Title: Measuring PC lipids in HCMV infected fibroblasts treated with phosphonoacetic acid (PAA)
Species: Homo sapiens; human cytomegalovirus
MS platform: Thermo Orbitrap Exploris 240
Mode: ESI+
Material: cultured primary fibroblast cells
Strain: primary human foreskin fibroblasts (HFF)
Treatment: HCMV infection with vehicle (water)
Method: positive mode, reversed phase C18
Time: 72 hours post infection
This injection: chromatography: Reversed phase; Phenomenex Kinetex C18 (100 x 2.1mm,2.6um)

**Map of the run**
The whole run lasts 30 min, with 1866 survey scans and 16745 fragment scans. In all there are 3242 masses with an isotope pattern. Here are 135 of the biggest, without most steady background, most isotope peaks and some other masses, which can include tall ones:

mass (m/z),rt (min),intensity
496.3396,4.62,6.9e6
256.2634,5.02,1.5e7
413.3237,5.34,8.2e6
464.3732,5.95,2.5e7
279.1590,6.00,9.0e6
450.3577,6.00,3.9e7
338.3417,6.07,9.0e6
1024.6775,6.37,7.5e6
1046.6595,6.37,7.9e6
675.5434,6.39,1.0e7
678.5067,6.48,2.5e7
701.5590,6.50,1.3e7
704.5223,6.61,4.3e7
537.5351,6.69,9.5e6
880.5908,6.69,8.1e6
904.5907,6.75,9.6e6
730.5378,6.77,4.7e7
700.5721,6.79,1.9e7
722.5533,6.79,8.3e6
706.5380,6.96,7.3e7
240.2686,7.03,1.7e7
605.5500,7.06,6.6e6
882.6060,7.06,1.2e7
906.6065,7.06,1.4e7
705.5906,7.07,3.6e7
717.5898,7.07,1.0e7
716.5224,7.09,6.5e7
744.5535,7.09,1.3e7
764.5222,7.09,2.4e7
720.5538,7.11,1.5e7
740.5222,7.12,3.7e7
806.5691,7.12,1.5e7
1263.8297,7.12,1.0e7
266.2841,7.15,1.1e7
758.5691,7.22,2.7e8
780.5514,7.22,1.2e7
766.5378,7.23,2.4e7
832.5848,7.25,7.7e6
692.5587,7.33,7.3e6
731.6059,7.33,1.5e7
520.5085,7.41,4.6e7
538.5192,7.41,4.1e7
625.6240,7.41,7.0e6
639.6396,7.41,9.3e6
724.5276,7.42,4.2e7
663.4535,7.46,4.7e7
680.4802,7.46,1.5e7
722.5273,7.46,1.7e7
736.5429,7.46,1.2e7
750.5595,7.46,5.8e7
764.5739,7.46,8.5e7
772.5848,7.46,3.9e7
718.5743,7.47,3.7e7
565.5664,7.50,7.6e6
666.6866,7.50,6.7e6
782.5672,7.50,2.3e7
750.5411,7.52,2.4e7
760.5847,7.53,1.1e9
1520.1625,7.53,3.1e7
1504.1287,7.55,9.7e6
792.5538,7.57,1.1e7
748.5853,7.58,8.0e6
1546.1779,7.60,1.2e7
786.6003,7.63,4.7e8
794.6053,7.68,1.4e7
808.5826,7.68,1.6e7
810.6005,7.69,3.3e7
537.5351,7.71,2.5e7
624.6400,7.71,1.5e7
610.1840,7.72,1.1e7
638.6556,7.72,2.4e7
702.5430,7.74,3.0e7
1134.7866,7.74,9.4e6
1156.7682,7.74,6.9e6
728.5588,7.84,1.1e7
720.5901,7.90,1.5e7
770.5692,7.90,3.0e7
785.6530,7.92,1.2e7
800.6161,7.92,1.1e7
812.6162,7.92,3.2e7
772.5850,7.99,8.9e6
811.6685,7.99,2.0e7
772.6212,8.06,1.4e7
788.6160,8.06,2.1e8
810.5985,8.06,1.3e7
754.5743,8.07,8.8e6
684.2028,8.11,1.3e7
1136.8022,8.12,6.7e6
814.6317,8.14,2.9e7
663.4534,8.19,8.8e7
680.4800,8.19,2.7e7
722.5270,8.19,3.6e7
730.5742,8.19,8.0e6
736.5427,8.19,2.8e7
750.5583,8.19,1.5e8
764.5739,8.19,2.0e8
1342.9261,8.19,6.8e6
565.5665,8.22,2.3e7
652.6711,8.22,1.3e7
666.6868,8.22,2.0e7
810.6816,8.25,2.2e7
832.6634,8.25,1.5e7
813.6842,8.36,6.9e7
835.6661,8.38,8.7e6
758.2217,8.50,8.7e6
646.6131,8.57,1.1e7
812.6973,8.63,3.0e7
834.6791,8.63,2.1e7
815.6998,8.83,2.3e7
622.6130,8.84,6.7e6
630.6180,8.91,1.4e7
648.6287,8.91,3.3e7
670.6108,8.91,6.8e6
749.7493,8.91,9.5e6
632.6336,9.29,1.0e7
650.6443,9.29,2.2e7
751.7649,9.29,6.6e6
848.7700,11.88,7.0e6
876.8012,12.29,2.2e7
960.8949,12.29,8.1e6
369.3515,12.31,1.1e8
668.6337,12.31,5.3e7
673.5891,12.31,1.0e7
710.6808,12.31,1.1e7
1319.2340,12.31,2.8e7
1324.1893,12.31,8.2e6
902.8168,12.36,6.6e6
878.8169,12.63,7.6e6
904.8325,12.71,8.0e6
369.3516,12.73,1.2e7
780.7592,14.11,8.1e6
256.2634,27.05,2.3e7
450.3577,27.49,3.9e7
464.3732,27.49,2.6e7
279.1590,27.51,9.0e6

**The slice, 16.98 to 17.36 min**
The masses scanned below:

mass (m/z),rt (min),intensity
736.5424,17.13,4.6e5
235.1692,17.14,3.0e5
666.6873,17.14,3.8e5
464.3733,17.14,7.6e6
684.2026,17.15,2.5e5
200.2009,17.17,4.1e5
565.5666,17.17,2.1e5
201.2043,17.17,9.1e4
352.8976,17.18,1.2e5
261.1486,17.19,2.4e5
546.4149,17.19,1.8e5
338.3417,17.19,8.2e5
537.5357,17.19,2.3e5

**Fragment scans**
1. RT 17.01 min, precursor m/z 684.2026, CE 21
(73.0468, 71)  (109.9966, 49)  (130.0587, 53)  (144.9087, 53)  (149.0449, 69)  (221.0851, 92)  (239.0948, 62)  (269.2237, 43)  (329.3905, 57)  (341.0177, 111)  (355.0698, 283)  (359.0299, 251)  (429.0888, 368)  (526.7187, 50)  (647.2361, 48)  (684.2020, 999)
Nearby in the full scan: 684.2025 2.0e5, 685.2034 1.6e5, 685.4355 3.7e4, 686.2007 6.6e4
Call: Likely siloxane background ion. (p = 0.95)

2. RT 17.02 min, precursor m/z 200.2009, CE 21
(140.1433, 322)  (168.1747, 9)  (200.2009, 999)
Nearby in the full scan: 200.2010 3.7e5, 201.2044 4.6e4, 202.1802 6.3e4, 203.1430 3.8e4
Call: Ion C12H26NO+, likely [M+H]+ of C12H25NO; structure open. (p = 0.76).
Peak assignments:
  140.1433 C9H18N+
  200.2009 precursor

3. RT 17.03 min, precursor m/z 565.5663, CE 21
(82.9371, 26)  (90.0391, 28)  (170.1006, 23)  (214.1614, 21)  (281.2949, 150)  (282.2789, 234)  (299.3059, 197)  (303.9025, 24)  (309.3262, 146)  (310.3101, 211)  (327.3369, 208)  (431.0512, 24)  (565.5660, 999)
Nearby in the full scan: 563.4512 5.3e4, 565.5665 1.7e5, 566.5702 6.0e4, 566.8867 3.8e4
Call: Likely N-[2-(hexadecanoylamino)ethyl]octadecanamide, CCCCCCCCCCCCCCCCCC(=O)NCCNC(=O)CCCCCCCCCCCCCCC or a close isomer (C36H72N2O2, [M+H]+). (p = 0.72).
Peak assignments:
  281.2949 C18H37N2+
  282.2789 C18H36NO+
  299.3059 C18H39N2O+
  309.3262 C20H41N2+
  310.3101 C20H40NO+
  327.3369 C20H43N2O+
  565.5660 precursor

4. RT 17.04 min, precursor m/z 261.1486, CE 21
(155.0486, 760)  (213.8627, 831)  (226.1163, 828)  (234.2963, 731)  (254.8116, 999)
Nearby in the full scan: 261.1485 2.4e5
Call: Tentative composition C16H21O3+. A better scan would help confirm this.

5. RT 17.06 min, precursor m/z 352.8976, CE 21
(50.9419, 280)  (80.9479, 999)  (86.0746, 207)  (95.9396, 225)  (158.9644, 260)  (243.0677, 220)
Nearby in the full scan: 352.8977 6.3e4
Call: Likely inorganic or metal-containing ion. (p = 0.65)

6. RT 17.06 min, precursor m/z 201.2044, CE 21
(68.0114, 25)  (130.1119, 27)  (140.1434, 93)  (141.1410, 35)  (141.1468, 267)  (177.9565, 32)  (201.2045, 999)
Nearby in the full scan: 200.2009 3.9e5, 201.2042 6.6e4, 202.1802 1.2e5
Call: Composition C12H26NO+; not identified further. What was isolated is the M+1 isotope of that ion.

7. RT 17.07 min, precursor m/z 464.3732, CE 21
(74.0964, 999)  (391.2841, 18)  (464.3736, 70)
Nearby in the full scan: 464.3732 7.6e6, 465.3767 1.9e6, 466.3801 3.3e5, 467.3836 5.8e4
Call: Tentative composition C28H50NO4+. (p = 0.71).
Peak assignments:
  74.0964 C4H12N+
  464.3736 precursor

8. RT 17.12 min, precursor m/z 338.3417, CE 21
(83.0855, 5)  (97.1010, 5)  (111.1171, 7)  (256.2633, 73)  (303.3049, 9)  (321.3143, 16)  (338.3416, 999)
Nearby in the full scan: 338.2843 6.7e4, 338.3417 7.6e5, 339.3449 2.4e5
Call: Ion C22H44NO+, likely [M+H]+ of C22H43NO; structure open. (p = 0.75).
Ranked candidates for C22H43NO [M+H]+:
  N-cyclohexylhexadecanamide, CCCCCCCCCCCCCCCC(=O)NC1CCCCC1: 11%
  not listed: 89%
Peak assignments:
  83.0855 C6H11+
  97.1010 C7H13+
  111.1171 C8H15+
  256.2633 C16H34NO+
  303.3049 C22H39+
  321.3143 C22H41O+
  338.3416 precursor

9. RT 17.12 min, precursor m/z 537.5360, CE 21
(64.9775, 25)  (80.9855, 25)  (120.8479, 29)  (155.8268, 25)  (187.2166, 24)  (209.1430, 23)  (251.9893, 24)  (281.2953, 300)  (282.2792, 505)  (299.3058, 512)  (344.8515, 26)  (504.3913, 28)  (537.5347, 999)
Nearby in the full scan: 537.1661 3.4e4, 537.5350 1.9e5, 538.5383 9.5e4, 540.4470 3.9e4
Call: Likely N-[2-(hexadecanoylamino)ethyl]hexadecanamide, CCCCCCCCCCCCCCCC(=O)NCCNC(=O)CCCCCCCCCCCCCCC or a close isomer (C34H68N2O2, [M+H]+). (p = 0.71). Likely class: Fatty Acyls.
Peak assignments:
  187.2166 C11H27N2+
  281.2953 C18H37N2+
  282.2792 C18H36NO+
  299.3058 C18H39N2O+
  537.5347 precursor

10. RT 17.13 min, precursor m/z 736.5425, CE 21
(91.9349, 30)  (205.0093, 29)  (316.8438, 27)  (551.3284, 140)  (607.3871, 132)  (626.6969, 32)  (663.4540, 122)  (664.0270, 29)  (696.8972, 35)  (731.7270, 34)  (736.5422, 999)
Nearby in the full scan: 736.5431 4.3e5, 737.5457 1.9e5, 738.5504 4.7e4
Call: Tentative composition C51H71NNaO+. A better scan would help confirm this.

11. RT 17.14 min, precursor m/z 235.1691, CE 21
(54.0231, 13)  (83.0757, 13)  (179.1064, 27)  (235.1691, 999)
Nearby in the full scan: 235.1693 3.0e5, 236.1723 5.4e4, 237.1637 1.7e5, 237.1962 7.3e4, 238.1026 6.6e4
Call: Tentative composition C15H23O2+. (p = 0.71).
Peak assignments:
  179.1064 C11H15O2+
  235.1691 precursor

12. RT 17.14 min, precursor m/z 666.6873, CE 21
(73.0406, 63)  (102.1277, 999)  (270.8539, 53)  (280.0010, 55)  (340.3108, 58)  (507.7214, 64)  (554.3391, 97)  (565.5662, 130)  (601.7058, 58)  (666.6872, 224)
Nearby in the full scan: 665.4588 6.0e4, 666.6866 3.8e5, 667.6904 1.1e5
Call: Formula candidates: C42H88N3O2+ 0.12.

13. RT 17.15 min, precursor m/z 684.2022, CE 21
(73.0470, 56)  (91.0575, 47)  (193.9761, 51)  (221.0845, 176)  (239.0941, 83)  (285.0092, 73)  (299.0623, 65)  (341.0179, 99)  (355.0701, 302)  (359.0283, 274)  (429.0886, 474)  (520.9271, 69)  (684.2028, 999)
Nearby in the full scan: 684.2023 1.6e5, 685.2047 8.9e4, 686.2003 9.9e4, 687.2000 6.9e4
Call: Likely siloxane background ion. (p = 0.95)

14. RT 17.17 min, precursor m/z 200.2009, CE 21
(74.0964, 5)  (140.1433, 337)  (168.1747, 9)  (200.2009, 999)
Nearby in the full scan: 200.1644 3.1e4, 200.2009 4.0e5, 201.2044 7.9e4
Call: Ion C12H26NO+, likely [M+H]+ of C12H25NO; structure open. (p = 0.76).
Peak assignments:
  140.1433 C9H18N+
  200.2009 precursor

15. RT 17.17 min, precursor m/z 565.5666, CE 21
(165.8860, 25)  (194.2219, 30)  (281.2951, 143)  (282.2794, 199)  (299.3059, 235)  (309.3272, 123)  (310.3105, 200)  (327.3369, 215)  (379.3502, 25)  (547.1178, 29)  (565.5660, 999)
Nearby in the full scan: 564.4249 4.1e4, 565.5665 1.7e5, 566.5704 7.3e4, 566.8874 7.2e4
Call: Likely N-[2-(hexadecanoylamino)ethyl]octadecanamide, CCCCCCCCCCCCCCCCCC(=O)NCCNC(=O)CCCCCCCCCCCCCCC or a close isomer (C36H72N2O2, [M+H]+). (p = 0.72).
Peak assignments:
  281.2951 C18H37N2+
  282.2794 C18H36NO+
  299.3059 C18H39N2O+
  309.3272 C20H41N2+
  310.3105 C20H40NO+
  327.3369 C20H43N2O+
  565.5660 precursor

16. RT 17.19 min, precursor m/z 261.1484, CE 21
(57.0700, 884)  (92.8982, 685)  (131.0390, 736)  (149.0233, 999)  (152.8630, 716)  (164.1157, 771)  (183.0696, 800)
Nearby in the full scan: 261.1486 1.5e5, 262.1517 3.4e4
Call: Tentative composition C16H21O3+.

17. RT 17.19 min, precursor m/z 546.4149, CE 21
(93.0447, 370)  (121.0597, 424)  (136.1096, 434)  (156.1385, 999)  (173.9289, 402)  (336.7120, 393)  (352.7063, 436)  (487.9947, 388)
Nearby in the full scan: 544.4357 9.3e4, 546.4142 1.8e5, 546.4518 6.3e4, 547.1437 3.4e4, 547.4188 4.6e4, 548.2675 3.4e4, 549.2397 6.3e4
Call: Tentative composition C33H56NO5+. A better scan would help confirm this. Some main peaks are unassigned, so the spectrum may be mixed.

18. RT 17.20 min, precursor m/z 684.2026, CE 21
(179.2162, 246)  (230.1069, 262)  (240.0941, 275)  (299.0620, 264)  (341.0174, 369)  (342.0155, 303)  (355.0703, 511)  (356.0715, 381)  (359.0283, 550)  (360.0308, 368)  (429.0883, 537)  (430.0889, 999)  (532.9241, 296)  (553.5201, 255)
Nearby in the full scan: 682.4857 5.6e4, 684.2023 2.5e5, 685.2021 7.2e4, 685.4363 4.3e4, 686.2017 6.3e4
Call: Likely siloxane background ion. (p = 0.95)

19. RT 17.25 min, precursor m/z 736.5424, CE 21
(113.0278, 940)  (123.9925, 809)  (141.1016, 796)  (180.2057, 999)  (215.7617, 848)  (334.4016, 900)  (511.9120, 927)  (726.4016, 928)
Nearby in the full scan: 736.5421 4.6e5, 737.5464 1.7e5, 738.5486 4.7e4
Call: Tentative composition C51H71NNaO+. A better scan would help confirm this. Some main peaks are unassigned, so the spectrum may be mixed.

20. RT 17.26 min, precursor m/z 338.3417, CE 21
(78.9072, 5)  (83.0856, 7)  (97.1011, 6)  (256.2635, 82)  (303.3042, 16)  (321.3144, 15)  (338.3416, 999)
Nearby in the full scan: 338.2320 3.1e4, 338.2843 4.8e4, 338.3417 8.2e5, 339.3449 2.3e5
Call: Ion C22H44NO+, likely [M+H]+ of C22H43NO; structure open. (p = 0.75).
Ranked candidates for C22H43NO [M+H]+:
  N-cyclohexylhexadecanamide, CCCCCCCCCCCCCCCC(=O)NC1CCCCC1: 11%
  not listed: 89%
Peak assignments:
  83.0856 C6H11+
  97.1011 C7H13+
  256.2635 C16H34NO+
  303.3042 C22H39+
  321.3144 C22H41O+
  338.3416 precursor

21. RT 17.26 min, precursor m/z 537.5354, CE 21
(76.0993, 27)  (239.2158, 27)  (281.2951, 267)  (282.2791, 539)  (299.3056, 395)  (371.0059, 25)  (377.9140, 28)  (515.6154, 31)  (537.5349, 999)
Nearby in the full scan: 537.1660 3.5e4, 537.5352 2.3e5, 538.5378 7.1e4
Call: Likely N-[2-(hexadecanoylamino)ethyl]hexadecanamide, CCCCCCCCCCCCCCCC(=O)NCCNC(=O)CCCCCCCCCCCCCCC or a close isomer (C34H68N2O2, [M+H]+). (p = 0.72). Likely class: Fatty Acyls.
Peak assignments:
  281.2951 C18H37N2+
  282.2791 C18H36NO+
  299.3056 C18H39N2O+
  537.5349 precursor

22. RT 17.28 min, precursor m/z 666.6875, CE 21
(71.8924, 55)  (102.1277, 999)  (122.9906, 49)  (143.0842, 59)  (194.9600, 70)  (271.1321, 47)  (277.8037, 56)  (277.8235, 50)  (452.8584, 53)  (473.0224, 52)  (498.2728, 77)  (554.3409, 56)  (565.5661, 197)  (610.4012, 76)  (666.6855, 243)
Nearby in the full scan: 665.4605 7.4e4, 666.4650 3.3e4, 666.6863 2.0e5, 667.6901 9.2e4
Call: Formula candidates: C42H88N3O2+ 0.12.

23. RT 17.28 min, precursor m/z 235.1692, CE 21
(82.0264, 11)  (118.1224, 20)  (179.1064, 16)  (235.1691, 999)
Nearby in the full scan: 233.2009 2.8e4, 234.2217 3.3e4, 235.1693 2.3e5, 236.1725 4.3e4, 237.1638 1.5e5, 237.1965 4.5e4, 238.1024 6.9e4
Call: Tentative composition C15H23O2+. A better scan would help confirm this.

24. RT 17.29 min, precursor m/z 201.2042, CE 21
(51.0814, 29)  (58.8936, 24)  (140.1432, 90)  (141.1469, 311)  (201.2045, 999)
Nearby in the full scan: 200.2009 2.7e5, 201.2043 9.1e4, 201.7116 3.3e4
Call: Composition C12H26NO+; not identified further. What was isolated is the M+1 isotope of that ion.

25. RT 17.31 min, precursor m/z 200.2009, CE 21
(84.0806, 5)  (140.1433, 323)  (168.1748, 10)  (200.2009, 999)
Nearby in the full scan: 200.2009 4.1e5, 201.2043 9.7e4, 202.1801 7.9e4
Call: Ion C12H26NO+, likely [M+H]+ of C12H25NO; structure open. (p = 0.76).
Peak assignments:
  140.1433 C9H18N+
  200.2009 precursor

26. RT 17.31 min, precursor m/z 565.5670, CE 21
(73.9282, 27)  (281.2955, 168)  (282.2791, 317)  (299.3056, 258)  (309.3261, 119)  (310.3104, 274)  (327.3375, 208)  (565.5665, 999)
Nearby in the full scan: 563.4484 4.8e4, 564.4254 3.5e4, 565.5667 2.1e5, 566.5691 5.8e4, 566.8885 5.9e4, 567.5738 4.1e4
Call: Likely N-[2-(hexadecanoylamino)ethyl]octadecanamide, CCCCCCCCCCCCCCCCCC(=O)NCCNC(=O)CCCCCCCCCCCCCCC or a close isomer (C36H72N2O2, [M+H]+). (p = 0.73). Likely class: Fatty Acyls.
Peak assignments:
  281.2955 C18H37N2+
  282.2791 C18H36NO+
  299.3056 C18H39N2O+
  309.3261 C20H41N2+
  310.3104 C20H40NO+
  327.3375 C20H43N2O+
  565.5665 precursor

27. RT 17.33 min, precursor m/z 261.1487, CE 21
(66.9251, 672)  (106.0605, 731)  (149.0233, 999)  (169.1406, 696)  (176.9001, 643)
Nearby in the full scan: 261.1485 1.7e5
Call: Tentative composition C16H21O3+.

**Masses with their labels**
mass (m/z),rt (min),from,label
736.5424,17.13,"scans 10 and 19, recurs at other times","tentatively C51H71NNaO+ (perhaps background, or a peak's tail)"
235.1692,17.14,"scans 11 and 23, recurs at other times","tentatively C15H23O2+ (perhaps background, or a peak's tail)"
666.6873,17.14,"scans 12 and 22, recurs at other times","not assigned (perhaps background, or a peak's tail)"
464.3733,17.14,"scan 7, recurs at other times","tentatively C28H50NO4+ (perhaps background, or a peak's tail)"
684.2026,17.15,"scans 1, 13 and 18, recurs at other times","probably a siloxane background ion (perhaps background, or a peak's tail)"
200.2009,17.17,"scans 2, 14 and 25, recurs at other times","probably C12H25NO [M+H]+ (perhaps background, or a peak's tail)"
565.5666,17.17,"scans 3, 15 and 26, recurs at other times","likely N-[2-(hexadecanoylamino)ethyl]octadecanamide or an isomer, C36H72N2O2 [M+H]+, usually a lab contaminant (perhaps background, or a peak's tail)"
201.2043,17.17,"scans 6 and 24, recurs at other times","perhaps an isotope peak of C12H26NO+ (perhaps background, or a peak's tail)"
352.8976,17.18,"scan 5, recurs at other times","probably an inorganic or metal-containing ion (perhaps background, or a peak's tail)"
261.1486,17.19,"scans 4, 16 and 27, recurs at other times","tentatively C16H21O3+ (perhaps background, or a peak's tail)"
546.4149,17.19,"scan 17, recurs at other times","tentatively C33H56NO5+ (the spectrum may be mixed) (perhaps background, or a peak's tail)"
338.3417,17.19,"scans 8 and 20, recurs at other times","probably C22H43NO [M+H]+ (perhaps background, or a peak's tail)"
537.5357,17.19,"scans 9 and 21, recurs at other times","likely N-[2-(hexadecanoylamino)ethyl]hexadecanamide or an isomer, C34H68N2O2 [M+H]+, usually a lab contaminant (perhaps background, or a peak's tail)"